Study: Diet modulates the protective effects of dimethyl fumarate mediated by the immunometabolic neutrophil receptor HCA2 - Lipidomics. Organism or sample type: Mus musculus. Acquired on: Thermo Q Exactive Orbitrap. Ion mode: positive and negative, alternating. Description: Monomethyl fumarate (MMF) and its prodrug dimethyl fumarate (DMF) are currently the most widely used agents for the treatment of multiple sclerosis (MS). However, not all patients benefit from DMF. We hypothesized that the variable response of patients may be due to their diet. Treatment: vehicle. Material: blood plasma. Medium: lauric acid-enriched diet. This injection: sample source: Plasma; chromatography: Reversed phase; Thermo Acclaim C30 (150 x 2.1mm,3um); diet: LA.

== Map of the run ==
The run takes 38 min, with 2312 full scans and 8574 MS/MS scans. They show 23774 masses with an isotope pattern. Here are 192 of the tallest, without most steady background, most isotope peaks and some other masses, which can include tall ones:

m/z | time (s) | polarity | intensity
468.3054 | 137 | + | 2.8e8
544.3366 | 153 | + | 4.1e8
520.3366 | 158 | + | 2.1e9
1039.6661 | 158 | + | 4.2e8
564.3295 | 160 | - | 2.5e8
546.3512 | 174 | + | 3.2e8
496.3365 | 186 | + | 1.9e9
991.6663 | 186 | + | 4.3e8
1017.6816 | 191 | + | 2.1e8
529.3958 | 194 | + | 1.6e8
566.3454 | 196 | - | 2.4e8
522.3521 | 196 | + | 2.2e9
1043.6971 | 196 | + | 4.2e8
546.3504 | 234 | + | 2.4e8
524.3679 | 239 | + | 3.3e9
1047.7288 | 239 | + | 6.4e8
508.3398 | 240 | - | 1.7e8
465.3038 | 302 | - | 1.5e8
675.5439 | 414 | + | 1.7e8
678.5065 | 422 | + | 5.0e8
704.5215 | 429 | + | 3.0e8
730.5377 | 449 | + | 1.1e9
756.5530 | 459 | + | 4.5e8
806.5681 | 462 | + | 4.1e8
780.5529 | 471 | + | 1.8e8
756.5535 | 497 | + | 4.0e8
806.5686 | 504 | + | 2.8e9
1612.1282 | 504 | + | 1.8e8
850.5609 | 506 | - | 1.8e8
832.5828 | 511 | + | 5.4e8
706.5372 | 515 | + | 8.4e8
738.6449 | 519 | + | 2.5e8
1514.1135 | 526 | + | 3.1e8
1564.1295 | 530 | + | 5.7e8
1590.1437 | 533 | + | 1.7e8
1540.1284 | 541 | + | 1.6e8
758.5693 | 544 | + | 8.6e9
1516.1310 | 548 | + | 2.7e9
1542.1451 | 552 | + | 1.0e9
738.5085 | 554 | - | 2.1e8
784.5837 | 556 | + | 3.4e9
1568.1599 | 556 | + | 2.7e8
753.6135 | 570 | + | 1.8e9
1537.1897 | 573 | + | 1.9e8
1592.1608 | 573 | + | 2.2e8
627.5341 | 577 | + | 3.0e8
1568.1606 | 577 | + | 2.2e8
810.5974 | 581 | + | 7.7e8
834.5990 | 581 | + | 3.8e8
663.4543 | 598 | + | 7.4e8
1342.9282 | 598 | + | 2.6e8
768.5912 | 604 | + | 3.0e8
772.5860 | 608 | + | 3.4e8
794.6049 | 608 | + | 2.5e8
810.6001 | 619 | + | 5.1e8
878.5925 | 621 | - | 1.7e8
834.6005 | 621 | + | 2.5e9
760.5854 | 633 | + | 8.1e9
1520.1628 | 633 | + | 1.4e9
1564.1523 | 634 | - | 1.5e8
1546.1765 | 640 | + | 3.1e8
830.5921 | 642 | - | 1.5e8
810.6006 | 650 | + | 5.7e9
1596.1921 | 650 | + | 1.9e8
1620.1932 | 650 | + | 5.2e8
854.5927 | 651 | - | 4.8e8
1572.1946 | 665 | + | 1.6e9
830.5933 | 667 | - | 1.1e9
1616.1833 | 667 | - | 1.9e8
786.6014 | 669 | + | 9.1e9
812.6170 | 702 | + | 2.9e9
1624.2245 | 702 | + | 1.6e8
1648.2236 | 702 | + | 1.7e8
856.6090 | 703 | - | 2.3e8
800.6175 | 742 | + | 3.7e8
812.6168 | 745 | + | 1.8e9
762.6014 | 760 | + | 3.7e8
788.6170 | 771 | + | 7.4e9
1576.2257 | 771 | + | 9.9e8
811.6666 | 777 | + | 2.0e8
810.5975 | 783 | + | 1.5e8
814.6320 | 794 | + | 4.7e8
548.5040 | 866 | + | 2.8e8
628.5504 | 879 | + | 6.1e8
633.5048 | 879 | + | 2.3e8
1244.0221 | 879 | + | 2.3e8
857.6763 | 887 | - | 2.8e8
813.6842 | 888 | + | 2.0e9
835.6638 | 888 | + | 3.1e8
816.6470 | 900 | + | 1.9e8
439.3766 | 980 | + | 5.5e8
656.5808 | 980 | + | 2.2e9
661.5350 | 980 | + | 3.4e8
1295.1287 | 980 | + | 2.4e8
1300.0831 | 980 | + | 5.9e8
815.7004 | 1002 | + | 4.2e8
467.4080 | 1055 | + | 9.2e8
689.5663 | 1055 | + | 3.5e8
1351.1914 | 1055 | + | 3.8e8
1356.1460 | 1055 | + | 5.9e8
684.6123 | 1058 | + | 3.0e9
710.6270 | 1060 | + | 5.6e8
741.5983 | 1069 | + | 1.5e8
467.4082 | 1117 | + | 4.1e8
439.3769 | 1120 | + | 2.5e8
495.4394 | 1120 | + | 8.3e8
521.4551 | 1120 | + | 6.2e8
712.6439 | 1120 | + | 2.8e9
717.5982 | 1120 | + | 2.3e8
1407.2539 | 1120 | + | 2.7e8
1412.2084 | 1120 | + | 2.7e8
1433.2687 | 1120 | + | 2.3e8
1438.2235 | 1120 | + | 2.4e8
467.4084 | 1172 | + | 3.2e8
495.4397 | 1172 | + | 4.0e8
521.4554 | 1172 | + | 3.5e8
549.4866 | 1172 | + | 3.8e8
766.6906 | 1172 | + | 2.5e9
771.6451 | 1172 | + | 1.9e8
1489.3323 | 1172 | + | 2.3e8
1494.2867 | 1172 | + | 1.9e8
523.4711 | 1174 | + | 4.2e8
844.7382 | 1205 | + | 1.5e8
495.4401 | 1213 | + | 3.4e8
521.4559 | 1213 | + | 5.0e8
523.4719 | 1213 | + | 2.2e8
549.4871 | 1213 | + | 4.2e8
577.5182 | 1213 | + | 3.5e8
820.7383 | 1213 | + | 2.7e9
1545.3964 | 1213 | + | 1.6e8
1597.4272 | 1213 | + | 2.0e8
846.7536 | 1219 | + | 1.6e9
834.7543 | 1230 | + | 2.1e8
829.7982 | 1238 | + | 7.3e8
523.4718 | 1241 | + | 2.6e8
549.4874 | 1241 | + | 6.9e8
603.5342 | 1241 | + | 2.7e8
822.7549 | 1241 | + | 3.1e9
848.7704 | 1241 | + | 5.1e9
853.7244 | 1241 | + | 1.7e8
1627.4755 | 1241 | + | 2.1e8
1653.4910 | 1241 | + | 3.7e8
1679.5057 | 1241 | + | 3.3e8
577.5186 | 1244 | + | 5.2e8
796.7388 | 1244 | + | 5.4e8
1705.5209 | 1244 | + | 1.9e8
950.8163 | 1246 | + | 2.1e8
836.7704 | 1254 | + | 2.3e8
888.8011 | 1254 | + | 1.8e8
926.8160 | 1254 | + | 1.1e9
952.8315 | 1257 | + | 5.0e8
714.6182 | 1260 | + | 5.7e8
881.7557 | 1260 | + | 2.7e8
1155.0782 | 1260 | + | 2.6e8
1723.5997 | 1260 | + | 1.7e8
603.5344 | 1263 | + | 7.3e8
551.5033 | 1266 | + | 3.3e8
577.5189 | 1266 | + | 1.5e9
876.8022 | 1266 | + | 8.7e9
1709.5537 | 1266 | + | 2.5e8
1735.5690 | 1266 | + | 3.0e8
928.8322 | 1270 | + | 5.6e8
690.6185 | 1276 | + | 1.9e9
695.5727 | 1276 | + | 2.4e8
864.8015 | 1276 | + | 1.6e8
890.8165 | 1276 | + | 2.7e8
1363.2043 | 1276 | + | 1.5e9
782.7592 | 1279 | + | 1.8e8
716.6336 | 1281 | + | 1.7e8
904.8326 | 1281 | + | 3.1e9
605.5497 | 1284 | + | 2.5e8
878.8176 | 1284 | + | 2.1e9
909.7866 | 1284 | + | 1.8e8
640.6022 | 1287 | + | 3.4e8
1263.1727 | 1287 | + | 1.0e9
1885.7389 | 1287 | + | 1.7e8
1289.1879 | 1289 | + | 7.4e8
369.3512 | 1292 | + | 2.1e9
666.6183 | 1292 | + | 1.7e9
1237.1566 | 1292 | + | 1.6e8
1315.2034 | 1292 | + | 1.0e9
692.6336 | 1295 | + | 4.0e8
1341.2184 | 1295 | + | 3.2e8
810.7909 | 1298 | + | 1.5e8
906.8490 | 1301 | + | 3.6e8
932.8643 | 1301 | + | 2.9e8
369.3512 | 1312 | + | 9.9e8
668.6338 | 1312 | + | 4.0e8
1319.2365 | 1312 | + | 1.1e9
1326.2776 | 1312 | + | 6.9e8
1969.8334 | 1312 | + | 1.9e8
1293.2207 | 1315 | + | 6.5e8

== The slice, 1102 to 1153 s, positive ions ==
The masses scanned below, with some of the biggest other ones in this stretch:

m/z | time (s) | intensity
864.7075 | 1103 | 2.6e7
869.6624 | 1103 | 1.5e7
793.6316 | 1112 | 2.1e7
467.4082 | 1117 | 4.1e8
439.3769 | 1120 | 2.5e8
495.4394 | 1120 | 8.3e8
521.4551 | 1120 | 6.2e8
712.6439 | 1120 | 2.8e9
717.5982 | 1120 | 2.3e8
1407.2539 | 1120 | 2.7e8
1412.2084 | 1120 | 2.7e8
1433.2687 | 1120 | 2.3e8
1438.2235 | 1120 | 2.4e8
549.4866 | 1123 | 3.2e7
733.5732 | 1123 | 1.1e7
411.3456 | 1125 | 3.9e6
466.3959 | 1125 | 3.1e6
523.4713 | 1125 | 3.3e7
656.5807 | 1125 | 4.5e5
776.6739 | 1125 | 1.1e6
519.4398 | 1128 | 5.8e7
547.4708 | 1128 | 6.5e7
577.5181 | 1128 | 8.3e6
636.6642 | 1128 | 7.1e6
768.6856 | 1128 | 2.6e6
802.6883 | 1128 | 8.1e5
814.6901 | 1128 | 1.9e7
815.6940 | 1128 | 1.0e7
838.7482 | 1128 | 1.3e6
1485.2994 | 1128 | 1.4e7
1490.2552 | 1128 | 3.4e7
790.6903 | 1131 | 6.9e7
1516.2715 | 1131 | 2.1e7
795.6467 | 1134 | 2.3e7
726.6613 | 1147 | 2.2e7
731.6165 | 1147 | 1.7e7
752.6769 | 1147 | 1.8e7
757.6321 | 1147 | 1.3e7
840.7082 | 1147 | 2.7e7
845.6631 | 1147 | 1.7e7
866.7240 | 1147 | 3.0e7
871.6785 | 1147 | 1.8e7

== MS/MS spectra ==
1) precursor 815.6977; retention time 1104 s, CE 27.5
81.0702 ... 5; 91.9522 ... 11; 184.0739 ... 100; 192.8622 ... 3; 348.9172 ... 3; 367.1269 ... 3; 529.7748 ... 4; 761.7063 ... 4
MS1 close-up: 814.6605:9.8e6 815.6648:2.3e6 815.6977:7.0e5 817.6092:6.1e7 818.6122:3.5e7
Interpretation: Ion C47H96N2O6P+, likely [M+H]+ of C47H95N2O6P; structure open. Confidence 0.80. Class: Sphingolipids. The spectrum may be mixed.
Peak formulas, by exact mass:
  184.0739: C5H15NO4P+
  81.0702: C6H9+

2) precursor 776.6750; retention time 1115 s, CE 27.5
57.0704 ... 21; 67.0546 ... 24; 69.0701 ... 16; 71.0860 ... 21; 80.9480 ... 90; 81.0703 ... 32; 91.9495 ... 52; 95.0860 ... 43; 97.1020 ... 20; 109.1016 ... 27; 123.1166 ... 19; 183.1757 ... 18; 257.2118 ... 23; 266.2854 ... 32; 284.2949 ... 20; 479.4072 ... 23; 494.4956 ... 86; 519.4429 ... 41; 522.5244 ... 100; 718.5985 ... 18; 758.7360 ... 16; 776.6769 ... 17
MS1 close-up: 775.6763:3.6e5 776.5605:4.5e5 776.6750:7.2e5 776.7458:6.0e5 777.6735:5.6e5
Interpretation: Small ions: 109.1016 C8H13+, 97.1020 C7H13+, 95.0860 C7H11+, 81.0703 C6H9+, 71.0860 C5H11+, 69.0701 C5H9+, 67.0546 C5H7+, 57.0704 C4H9+. No formula scored well. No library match. The spectrum may be mixed.

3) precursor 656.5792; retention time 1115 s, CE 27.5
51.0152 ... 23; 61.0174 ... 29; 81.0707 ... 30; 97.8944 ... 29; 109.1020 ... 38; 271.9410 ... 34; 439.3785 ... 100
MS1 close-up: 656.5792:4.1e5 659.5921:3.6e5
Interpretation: [M+NH4]+ of TG 36:0, C39H74O6 (rule-based lipid annotation).
Peak formulas, by exact mass:
  439.3785: C27H51O4+
  109.1020: C8H13+
  81.0707: C6H9+

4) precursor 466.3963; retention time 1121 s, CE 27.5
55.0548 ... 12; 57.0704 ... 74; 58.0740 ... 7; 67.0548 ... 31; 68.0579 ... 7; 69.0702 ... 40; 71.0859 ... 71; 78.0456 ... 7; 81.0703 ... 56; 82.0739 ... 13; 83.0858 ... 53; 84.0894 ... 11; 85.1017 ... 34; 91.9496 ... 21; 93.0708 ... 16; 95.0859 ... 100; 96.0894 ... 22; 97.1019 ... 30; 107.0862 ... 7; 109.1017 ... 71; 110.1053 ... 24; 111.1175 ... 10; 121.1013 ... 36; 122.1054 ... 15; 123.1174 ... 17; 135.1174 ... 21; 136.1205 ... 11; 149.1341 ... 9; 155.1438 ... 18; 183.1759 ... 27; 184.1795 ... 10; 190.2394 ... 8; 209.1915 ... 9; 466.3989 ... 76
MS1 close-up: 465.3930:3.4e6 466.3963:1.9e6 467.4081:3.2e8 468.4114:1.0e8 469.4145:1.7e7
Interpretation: Best ion formula, uncertain: C29H53O4+.

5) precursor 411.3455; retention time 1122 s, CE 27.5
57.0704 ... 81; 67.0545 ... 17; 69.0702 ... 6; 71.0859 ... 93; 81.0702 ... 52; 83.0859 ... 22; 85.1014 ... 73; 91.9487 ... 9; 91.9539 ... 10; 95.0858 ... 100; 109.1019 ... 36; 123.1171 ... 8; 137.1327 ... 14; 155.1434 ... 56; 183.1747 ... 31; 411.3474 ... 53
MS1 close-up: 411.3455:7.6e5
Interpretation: Best ion formula, uncertain: C25H47O4+.
Peak formulas, by exact mass:
  411.3474: C25H47O4+ (precursor)
  183.1747: C12H23O+
  155.1434: C10H19O+
  137.1327: C10H17+
  123.1171: C9H15+
  109.1019: C8H13+
  95.0858: C7H11+
  85.1014: C6H13+
  83.0859: C6H11+
  81.0702: C6H9+
  71.0859: C5H11+
  69.0702: C5H9+
  67.0545: C5H7+
  57.0704: C4H9+

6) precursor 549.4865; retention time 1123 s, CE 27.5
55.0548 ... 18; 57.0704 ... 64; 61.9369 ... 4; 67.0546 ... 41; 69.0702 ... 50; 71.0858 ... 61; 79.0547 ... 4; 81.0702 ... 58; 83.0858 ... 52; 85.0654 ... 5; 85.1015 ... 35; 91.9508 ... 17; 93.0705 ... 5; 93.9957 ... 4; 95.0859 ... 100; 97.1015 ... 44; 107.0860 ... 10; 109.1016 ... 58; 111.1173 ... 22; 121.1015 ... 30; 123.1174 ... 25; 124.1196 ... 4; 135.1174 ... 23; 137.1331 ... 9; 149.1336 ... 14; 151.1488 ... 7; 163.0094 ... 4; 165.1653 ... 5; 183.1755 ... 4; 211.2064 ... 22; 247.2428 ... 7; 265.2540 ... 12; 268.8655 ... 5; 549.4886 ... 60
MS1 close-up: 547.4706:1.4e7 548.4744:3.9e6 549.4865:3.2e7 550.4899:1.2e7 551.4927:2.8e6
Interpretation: Ion C35H65O4+, likely [M+H-H2O]+ of C35H66O5; structure open. Confidence 0.96. Class: Glycerolipids.
Peak formulas, by exact mass:
  549.4886: C35H65O4+ (precursor)
  265.2540: C18H33O+
  247.2428: C18H31+
  211.2064: C14H27O+
  165.1653: C12H21+
  151.1488: C11H19+
  149.1336: C11H17+
  137.1331: C10H17+
  135.1174: C10H15+
  123.1174: C9H15+
  121.1015: C9H13+
  111.1173: C8H15+
  109.1016: C8H13+
  107.0860: C8H11+
  97.1015: C7H13+
  95.0859: C7H11+
  93.0705: C7H9+
  85.1015: C6H13+
  85.0654: C5H9O+
  83.0858: C6H11+
  81.0702: C6H9+
  71.0858: C5H11+
  69.0702: C5H9+
  67.0546: C5H7+
  57.0704: C4H9+
  55.0548: C4H7+

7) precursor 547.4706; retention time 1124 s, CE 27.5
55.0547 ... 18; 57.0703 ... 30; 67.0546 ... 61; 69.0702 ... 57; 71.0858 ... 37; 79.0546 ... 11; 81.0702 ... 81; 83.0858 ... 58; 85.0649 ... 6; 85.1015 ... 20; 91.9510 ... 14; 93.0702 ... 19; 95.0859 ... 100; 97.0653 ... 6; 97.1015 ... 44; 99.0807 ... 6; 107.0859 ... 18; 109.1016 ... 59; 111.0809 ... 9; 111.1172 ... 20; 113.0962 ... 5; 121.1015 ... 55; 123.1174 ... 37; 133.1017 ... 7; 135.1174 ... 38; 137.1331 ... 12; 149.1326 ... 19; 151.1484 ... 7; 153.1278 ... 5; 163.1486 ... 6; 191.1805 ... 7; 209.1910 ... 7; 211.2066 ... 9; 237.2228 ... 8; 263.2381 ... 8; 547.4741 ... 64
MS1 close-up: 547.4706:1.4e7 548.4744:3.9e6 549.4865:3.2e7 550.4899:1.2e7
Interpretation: The ion is C35H63O4+. Confidence 0.99. Class: Glycerolipids.
Peak formulas, by exact mass:
  547.4741: C35H63O4+ (precursor)
  263.2381: C18H31O+
  237.2228: C16H29O+
  211.2066: C14H27O+
  209.1910: C14H25O+
  191.1805: C14H23+
  163.1486: C12H19+
  153.1278: C10H17O+
  151.1484: C11H19+
  149.1326: C11H17+
  137.1331: C10H17+
  135.1174: C10H15+
  133.1017: C10H13+
  123.1174: C9H15+
  121.1015: C9H13+
  113.0962: C7H13O+
  111.1172: C8H15+
  111.0809: C7H11O+
  109.1016: C8H13+
  107.0859: C8H11+
  99.0807: C6H11O+
  97.1015: C7H13+
  97.0653: C6H9O+
  95.0859: C7H11+
  93.0702: C7H9+
  85.1015: C6H13+
  85.0649: C5H9O+
  83.0858: C6H11+
  81.0702: C6H9+
  79.0546: C6H7+
  71.0858: C5H11+
  69.0702: C5H9+
  67.0546: C5H7+
  57.0703: C4H9+
  55.0547: C4H7+

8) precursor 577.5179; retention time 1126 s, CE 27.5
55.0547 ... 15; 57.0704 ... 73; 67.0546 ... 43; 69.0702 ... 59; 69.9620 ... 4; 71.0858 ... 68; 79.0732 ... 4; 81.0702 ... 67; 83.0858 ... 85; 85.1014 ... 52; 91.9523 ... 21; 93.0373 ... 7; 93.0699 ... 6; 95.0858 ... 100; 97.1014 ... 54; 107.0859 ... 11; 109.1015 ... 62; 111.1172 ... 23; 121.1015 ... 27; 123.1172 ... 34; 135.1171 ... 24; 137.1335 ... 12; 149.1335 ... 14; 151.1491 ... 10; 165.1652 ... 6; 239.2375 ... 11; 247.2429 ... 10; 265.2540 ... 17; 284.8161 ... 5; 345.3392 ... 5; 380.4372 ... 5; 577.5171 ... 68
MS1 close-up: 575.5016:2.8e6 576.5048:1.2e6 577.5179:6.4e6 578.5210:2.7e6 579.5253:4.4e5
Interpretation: Best ion formula, uncertain: C37H69O4+.
Peak formulas, by exact mass:
  577.5171: C37H69O4+ (precursor)
  345.3392: C21H45O3+
  265.2540: C18H33O+
  247.2429: C18H31+
  239.2375: C16H31O+
  165.1652: C12H21+
  151.1491: C11H19+
  149.1335: C11H17+
  137.1335: C10H17+
  135.1171: C10H15+
  123.1172: C9H15+
  121.1015: C9H13+
  111.1172: C8H15+
  109.1015: C8H13+
  107.0859: C8H11+
  97.1014: C7H13+
  95.0858: C7H11+
  93.0699: C7H9+
  85.1014: C6H13+
  83.0858: C6H11+
  81.0702: C6H9+
  71.0858: C5H11+
  69.0702: C5H9+
  67.0546: C5H7+
  57.0704: C4H9+
  55.0547: C4H7+

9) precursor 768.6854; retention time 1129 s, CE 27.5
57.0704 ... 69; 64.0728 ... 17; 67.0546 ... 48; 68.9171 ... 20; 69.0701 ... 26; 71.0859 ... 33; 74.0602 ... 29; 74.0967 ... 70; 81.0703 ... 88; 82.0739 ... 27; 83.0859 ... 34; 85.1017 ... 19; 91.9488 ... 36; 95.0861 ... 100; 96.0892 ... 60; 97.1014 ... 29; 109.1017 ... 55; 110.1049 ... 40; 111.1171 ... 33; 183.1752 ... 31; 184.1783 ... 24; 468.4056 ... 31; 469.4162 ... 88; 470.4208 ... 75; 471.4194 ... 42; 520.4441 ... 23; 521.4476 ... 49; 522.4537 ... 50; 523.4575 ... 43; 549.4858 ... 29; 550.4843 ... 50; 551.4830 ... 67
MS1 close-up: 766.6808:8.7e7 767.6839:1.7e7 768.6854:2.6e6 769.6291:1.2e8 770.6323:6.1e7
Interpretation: Small ions: 111.1171 C8H15+, 109.1017 C8H13+, 97.1014 C7H13+, 95.0861 C7H11+, 85.1017 C6H13+, 83.0859 C6H11+, 81.0703 C6H9+, 74.0967 C4H12N+, 74.0602 C3H8NO+, 71.0859 C5H11+, 69.0701 C5H9+, 67.0546 C5H7+, 57.0704 C4H9+. No formula scored well. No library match.

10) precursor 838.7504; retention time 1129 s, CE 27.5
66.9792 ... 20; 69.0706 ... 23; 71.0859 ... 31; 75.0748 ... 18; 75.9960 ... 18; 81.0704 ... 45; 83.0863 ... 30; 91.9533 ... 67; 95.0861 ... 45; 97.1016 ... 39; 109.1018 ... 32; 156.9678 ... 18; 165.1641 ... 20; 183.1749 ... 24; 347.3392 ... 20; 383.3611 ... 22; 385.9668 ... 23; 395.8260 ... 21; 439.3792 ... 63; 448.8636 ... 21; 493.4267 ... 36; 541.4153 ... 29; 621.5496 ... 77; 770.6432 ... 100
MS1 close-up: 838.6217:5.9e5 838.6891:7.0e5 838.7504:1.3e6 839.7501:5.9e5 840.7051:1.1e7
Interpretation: Small ions: 165.1641 C12H21+, 109.1018 C8H13+, 97.1016 C7H13+, 95.0861 C7H11+, 83.0863 C6H11+, 81.0704 C6H9+, 71.0859 C5H11+, 69.0706 C5H9+. No formula scored well. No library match.

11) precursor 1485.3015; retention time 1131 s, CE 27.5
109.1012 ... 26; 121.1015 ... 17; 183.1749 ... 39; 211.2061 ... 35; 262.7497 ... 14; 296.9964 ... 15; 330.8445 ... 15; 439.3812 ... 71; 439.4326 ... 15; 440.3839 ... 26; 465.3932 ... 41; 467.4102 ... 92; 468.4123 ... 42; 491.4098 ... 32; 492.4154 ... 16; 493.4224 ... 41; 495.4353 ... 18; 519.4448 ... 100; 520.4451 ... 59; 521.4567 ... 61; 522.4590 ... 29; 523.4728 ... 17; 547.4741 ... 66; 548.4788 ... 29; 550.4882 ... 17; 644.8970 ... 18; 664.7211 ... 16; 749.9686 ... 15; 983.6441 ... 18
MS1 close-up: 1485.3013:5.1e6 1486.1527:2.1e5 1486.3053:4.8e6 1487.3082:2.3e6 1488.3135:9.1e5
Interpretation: Small ions: 121.1015 C9H13+, 109.1012 C8H13+. No formula scored well. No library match.

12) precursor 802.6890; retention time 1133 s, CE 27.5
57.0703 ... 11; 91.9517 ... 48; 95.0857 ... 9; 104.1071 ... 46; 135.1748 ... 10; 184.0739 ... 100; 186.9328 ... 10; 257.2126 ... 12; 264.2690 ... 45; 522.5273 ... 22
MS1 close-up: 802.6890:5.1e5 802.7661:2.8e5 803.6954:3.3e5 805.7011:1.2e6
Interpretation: Small ions: 104.1071 C5H14NO+, 95.0857 C7H11+, 57.0703 C4H9+. Often a marker: 104.1071 (choline); isomers are possible. No formula scored well. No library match.

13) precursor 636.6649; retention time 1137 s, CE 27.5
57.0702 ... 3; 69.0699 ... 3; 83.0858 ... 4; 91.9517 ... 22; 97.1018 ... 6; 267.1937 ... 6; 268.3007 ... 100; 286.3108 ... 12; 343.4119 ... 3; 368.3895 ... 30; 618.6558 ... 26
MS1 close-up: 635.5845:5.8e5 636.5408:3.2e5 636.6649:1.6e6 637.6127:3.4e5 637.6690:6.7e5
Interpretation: [M+H]+ of C42H85NO2; a weak lead is N-[(2S,3R)-3-hydroxyoctadecan-2-yl]tetracosanamide, CCCCCCCCCCCCCCCCCCCCCCCC(=O)NC(C)C(O)CCCCCCCCCCCCCCC or something close to it. Confidence 0.50.
Peak formulas, by exact mass:
  618.6558: C42H84NO+ (loss of H2O)
  368.3895: C24H50NO+
  286.3108: C18H40NO+
  268.3007: C18H38N+
  97.1018: C7H13+

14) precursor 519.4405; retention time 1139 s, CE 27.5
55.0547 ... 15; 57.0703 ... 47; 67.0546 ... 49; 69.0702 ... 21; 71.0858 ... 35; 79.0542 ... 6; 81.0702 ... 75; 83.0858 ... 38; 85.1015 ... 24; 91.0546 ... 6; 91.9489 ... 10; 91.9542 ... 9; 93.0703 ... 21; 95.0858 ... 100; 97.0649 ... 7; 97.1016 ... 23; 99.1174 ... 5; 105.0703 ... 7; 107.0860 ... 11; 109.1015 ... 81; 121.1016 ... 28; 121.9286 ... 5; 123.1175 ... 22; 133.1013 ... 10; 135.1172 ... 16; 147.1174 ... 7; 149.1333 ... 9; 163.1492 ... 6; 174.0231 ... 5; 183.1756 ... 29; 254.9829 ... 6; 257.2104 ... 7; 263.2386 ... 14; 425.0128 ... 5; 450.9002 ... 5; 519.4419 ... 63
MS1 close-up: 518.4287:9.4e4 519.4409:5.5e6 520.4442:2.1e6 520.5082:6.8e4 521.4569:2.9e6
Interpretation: Best ion formula, uncertain: C33H59O4+. Confidence 0.76. Class: Glycerolipids.
Peak formulas, by exact mass:
  519.4419: C33H59O4+ (precursor)
  263.2386: C18H31O+
  257.2104: C15H29O3+
  183.1756: C12H23O+
  163.1492: C12H19+
  149.1333: C11H17+
  147.1174: C11H15+
  135.1172: C10H15+
  133.1013: C10H13+
  123.1175: C9H15+
  121.1016: C9H13+
  109.1015: C8H13+
  107.0860: C8H11+
  105.0703: C8H9+
  99.1174: C7H15+
  97.1016: C7H13+
  97.0649: C6H9O+
  95.0858: C7H11+
  93.0703: C7H9+
  91.0546: C7H7+
  85.1015: C6H13+
  83.0858: C6H11+
  81.0702: C6H9+
  79.0542: C6H7+
  71.0858: C5H11+
  69.0702: C5H9+
  67.0546: C5H7+
  57.0703: C4H9+
  55.0547: C4H7+

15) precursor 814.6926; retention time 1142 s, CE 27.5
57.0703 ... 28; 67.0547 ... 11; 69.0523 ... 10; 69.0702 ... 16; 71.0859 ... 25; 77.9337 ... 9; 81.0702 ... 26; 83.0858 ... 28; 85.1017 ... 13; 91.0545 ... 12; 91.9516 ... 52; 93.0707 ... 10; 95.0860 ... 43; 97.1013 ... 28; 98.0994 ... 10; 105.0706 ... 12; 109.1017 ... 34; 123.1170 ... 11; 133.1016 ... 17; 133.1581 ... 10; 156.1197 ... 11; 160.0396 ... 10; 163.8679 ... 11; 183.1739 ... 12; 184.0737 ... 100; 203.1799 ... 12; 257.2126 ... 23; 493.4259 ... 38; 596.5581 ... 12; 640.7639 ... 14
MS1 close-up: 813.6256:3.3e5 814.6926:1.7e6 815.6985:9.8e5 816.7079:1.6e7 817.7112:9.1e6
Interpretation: Small ions: 133.1016 C10H13+, 123.1170 C9H15+, 109.1017 C8H13+, 105.0706 C8H9+, 97.1013 C7H13+, 95.0860 C7H11+, 93.0707 C7H9+, 91.0545 C7H7+, 85.1017 C6H13+, 83.0858 C6H11+, 81.0702 C6H9+, 71.0859 C5H11+, 69.0702 C5H9+, 67.0547 C5H7+, 57.0703 C4H9+. No formula scored well. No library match.

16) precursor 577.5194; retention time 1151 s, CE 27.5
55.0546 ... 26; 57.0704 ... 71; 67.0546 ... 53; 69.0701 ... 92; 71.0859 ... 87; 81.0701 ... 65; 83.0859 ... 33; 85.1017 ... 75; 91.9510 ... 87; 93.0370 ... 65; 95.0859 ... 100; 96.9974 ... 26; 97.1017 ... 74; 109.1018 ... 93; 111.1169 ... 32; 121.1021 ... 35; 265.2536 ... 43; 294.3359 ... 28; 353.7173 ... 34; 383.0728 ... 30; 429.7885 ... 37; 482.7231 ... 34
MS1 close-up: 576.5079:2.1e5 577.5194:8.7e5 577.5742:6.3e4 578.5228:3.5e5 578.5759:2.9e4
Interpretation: The ion is C37H69O4+. Confidence 0.94.
Peak formulas, by exact mass:
  265.2536: C18H33O+
  121.1021: C9H13+
  111.1169: C8H15+
  109.1018: C8H13+
  97.1017: C7H13+
  95.0859: C7H11+
  85.1017: C6H13+
  83.0859: C6H11+
  81.0701: C6H9+
  71.0859: C5H11+
  69.0701: C5H9+
  67.0546: C5H7+
  57.0704: C4H9+
  55.0546: C4H7+

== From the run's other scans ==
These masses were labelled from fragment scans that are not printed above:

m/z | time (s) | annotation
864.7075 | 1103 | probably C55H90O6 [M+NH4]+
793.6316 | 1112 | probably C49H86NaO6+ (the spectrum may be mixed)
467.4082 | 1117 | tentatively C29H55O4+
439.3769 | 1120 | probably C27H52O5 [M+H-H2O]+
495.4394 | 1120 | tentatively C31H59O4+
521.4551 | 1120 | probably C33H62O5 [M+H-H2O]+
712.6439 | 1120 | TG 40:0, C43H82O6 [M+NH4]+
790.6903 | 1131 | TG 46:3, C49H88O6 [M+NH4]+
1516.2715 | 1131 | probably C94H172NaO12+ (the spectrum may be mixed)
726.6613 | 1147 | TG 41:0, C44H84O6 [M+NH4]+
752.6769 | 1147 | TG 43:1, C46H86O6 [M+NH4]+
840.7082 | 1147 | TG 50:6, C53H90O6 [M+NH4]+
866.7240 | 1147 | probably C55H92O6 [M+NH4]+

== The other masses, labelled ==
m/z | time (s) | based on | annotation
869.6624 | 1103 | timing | probably [M+Na]+ of the molecule that gives 864.7075 (C55H90O6)
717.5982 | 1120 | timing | probably [M+Na]+ of the molecule that gives 712.6439 (TG 40:0)
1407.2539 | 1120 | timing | probably [2M+NH4]+ of the molecule that gives 712.6439 (TG 40:0)
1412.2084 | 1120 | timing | probably [2M+Na]+ of the molecule that gives 712.6439 (TG 40:0)
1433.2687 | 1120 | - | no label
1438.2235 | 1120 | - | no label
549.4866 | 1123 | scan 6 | probably C35H66O5 [M+H-H2O]+
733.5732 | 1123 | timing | probably [M+K]+ of the molecule that gives 712.6439 (TG 40:0)
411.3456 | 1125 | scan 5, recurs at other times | tentatively C25H47O4+ (perhaps background, or a peak's tail)
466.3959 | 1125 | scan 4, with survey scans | probably an isotope peak of 465.3927
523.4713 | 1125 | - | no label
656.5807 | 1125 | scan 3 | TG 36:0, C39H74O6 [M+NH4]+
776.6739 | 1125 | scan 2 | no label
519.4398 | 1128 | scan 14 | tentatively C33H59O4+
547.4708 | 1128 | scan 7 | C35H63O4+
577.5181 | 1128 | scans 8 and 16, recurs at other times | tentatively C37H69O4+ (perhaps background, or a peak's tail)
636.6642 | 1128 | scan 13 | tentatively N-[(2S,3R)-3-hydroxyoctadecan-2-yl]tetracosanamide or an isomer, C42H85NO2 [M+H]+
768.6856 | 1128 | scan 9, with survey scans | probably an isotope peak of 764.6747
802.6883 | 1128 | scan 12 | no label
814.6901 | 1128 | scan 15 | no label
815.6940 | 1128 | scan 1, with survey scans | probably an isotope peak of 814.6901, and not the ion that its scan alone suggests
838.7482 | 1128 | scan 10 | no label
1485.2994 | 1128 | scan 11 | no label
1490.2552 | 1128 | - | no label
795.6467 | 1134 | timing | probably [M+Na]+ of the molecule that gives 790.6903 (TG 46:3)
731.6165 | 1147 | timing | probably [M+Na]+ of the molecule that gives 726.6613 (TG 41:0)
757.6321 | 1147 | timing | probably [M+Na]+ of the molecule that gives 752.6769 (TG 43:1)
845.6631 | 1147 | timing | probably [M+Na]+ of the molecule that gives 840.7082 (TG 50:6)
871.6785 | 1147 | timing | probably [M+Na]+ of the molecule that gives 866.7240 (C55H92O6)

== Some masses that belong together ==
- At 1103 s, 2 masses probably come from one molecule, C55H90O6: 864.7075 [M+NH4]+ and 869.6624 [M+Na]+.
- At 1120 s, 5 masses probably come from one molecule, TG 40:0 (C43H82O6): 712.6439 [M+NH4]+, 717.5982 [M+Na]+, 733.5732 [M+K]+, 1412.2084 [2M+Na]+ and 1407.2539 [2M+NH4]+.
- At 1131 s, 2 masses probably come from one molecule, TG 46:3 (C49H88O6): 790.6903 [M+NH4]+ and 795.6467 [M+Na]+.
- At 1147 s, 2 masses probably come from one molecule, TG 50:6 (C53H90O6): 840.7082 [M+NH4]+ and 845.6631 [M+Na]+.
- At 1147 s, 2 masses probably come from one molecule, TG 41:0 (C44H84O6): 726.6613 [M+NH4]+ and 731.6165 [M+Na]+.
- At 1147 s, 2 masses probably come from one molecule, TG 43:1 (C46H86O6): 752.6769 [M+NH4]+ and 757.6321 [M+Na]+.
- At 1147 s, 2 masses probably come from one molecule, C55H92O6: 866.7240 [M+NH4]+ and 871.6785 [M+Na]+.